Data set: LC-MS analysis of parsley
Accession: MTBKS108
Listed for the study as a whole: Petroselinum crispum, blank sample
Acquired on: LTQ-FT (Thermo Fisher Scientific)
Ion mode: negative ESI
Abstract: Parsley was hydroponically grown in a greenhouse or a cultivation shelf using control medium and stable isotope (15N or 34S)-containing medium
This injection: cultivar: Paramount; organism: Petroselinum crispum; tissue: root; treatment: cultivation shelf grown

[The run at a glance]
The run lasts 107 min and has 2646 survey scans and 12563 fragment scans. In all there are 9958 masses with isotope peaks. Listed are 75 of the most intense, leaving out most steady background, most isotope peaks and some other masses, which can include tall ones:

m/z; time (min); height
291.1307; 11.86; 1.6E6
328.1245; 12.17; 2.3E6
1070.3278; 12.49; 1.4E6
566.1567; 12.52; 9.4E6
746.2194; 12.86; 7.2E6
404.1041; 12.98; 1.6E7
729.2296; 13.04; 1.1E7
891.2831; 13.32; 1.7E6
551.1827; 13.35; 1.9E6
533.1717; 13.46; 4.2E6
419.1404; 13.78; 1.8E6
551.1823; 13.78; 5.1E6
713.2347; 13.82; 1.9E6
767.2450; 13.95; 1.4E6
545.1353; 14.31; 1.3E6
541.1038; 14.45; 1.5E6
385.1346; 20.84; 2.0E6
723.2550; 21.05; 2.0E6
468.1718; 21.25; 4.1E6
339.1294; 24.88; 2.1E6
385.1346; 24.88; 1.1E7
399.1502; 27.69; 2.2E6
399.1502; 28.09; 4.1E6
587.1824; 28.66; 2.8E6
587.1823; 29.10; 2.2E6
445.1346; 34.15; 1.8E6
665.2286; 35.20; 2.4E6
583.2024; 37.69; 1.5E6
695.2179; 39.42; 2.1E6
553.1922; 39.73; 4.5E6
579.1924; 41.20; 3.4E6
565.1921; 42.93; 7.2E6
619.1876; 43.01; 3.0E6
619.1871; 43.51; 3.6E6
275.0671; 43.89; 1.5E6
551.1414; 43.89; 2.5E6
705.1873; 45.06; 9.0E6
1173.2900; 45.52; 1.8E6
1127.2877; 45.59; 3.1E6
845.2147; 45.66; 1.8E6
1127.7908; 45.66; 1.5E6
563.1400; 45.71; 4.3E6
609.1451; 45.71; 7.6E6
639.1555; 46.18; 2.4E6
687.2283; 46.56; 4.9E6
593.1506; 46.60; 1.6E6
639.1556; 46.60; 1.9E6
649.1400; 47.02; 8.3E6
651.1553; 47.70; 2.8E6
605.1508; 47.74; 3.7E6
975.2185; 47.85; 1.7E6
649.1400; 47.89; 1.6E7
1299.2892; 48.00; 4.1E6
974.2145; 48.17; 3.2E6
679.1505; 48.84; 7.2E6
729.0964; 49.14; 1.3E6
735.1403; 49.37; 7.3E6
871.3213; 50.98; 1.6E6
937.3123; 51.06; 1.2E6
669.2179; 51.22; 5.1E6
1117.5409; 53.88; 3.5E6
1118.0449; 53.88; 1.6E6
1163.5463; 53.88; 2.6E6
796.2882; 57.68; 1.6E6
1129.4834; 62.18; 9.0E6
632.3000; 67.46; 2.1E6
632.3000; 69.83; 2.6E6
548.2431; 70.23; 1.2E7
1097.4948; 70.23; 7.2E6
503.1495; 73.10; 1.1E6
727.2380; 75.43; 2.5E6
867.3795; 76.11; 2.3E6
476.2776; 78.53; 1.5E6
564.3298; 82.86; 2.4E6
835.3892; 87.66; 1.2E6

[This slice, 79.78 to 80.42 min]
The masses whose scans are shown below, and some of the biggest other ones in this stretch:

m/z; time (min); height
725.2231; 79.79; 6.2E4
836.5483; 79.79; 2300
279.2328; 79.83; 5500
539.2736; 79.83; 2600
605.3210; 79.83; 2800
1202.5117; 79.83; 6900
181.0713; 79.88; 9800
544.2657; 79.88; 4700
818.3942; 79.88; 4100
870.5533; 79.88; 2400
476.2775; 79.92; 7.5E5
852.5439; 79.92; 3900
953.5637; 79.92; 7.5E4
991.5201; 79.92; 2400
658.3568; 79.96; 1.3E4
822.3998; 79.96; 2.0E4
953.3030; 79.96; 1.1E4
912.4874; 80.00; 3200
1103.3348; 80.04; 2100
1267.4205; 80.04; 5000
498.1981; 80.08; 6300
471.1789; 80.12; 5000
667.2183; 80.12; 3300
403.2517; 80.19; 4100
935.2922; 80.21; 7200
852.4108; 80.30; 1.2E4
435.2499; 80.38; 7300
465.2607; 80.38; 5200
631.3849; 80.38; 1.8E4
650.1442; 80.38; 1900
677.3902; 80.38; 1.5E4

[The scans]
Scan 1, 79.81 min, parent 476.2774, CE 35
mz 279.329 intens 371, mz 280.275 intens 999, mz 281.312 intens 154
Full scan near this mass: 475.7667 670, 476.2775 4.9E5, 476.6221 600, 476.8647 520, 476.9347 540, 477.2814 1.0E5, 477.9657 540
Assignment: Composition C23H43NO7P-; not identified further. This scan alone may not settle the call.

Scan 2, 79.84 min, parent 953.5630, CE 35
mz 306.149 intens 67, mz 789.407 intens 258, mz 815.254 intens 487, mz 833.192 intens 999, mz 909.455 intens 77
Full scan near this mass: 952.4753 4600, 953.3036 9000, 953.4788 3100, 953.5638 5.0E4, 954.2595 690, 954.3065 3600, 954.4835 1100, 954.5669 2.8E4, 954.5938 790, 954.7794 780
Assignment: Tentative composition C46H87N2O14P2-. This ion alone may not settle the call. Some main peaks are unassigned, so the spectrum may be mixed.

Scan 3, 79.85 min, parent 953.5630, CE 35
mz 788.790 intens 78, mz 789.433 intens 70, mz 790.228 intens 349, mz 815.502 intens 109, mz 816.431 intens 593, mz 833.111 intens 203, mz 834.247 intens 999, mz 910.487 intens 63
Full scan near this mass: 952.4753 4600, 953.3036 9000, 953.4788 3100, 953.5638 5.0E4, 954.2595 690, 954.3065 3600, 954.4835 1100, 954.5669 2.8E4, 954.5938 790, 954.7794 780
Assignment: Tentative composition C46H87N2O14P2-. This ion alone may not settle the call. Some main peaks are unassigned, so the spectrum may be mixed.

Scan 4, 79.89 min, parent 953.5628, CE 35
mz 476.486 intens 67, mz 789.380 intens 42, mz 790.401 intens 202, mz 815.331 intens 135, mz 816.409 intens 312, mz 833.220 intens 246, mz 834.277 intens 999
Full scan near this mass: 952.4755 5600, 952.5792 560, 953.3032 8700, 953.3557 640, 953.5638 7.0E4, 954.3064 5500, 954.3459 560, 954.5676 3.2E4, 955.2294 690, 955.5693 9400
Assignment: Tentative composition C46H87N2O14P2-. This ion alone may not settle the call. Some main peaks are unassigned, so the spectrum may be mixed.

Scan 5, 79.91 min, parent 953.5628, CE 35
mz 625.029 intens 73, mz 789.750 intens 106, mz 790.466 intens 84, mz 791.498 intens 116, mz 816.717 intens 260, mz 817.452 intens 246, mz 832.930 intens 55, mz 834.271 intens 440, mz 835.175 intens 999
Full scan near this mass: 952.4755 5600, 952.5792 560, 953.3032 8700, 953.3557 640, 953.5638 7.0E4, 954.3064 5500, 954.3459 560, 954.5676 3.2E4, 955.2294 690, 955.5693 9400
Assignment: Tentative composition C46H87N2O14P2-. This ion alone may not settle the call. Some main peaks are unassigned, so the spectrum may be mixed.

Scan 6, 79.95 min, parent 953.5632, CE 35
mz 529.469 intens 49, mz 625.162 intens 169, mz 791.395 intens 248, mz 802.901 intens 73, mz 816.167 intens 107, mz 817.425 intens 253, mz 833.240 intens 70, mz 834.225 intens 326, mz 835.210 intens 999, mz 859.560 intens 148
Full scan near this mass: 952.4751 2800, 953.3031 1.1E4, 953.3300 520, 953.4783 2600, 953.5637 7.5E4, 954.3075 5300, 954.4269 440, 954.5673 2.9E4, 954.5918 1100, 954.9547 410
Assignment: Tentative composition C46H87N2O14P2-. This ion alone may not settle the call. Some main peaks are unassigned, so the spectrum may be mixed.

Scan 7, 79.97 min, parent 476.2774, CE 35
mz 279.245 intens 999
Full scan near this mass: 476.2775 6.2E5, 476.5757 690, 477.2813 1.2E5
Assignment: Tentatively the lipid LPE 18:2 (C23H44NO7P, [M-H]-). This scan alone may not settle the call. Estimated probability 0.69.

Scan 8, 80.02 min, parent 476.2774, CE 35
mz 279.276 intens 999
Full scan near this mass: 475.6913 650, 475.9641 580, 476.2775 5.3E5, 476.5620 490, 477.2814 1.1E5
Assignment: Composition C23H43NO7P-; not identified further. This scan alone may not settle the call.

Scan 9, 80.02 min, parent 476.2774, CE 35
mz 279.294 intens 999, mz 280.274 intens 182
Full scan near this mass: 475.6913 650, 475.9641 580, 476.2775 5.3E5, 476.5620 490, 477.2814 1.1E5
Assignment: Tentatively the lipid LPE 18:2 (C23H44NO7P, [M-H]-). This scan alone may not settle the call. Estimated probability 0.69.

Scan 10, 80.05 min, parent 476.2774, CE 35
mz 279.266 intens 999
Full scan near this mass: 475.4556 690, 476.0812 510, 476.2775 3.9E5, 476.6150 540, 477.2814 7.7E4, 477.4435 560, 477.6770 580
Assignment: Composition C23H43NO7P-; not identified further. This scan alone may not settle the call.

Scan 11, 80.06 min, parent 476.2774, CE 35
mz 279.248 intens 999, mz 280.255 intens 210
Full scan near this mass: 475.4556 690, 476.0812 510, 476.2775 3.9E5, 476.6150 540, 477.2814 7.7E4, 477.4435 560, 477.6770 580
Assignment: Composition C23H43NO7P-; not identified further. This scan alone may not settle the call.

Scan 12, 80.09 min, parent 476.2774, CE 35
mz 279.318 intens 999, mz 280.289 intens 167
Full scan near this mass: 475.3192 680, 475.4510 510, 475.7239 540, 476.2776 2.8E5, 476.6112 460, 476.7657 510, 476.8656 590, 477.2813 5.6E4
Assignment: Composition C23H43NO7P-; not identified further. This scan alone may not settle the call. Some main peaks are unassigned, so the spectrum may be mixed.

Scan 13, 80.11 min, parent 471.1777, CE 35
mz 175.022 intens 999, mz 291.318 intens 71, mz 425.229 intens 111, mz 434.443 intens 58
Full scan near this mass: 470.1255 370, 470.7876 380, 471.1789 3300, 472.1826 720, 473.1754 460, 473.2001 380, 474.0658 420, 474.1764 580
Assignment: Formula candidates: C25H31N2O3S2- 0.08. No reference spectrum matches.

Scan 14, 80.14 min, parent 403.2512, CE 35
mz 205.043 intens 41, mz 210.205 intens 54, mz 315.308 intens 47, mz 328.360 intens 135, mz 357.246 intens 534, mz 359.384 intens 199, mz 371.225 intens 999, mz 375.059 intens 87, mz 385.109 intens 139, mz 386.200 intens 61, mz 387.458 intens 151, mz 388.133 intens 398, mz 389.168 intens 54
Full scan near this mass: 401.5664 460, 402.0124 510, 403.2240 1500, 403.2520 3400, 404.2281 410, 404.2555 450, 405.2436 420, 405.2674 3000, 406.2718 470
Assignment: Losses from the precursor: CH4O to 371.225, CH2O2 to 357.246. No confident formula. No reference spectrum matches.

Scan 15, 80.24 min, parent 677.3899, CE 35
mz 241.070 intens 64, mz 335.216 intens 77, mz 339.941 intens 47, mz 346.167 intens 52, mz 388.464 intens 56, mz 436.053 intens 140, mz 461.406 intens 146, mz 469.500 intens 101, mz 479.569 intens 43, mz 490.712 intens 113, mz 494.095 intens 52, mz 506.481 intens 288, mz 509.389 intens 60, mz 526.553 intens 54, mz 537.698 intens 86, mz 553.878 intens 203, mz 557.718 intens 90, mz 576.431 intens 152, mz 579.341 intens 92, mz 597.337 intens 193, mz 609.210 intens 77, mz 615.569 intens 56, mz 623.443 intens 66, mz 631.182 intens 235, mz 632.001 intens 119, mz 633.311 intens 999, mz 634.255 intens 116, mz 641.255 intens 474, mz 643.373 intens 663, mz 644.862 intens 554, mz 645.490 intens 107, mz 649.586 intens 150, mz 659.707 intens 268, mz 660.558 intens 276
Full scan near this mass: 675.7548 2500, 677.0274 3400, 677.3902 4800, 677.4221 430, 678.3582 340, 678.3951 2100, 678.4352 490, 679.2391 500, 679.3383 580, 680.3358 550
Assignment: Tentative composition C37H57O11-. This scan alone may not settle the call. Some main peaks are unassigned, so the spectrum may be mixed.

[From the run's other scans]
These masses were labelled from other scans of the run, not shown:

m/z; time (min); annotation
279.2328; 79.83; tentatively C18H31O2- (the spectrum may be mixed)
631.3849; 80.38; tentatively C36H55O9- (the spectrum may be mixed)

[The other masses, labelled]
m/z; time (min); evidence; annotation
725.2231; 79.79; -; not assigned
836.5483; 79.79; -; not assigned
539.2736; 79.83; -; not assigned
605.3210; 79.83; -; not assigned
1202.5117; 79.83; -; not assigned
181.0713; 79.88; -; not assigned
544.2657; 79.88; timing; probably [M-H+HCOONa]- of the molecule that gives 476.2775 (tentatively LPE 18:2)
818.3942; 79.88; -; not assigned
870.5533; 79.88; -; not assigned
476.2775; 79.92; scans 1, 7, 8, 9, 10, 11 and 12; tentatively LPE 18:2, C23H44NO7P [M-H]-
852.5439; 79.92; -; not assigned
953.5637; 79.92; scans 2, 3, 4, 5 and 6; tentatively C46H87N2O14P2- (the spectrum may be mixed)
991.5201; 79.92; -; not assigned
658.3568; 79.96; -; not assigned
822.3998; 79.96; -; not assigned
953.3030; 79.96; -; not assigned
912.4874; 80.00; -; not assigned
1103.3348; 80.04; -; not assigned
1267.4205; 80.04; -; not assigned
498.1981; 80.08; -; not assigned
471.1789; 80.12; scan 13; not assigned
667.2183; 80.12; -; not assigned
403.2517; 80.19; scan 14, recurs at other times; not assigned (perhaps background, or a peak's tail)
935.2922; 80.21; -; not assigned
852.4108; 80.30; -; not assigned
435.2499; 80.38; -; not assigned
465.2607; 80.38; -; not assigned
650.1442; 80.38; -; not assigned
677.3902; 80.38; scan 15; tentatively C37H57O11- (the spectrum may be mixed)

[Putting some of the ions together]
- At 79.92 min, 2 masses probably come from one molecule, tentatively LPE 18:2 (C23H44NO7P): 476.2775 [M-H]- and 544.2657 [M-H+HCOONa]-.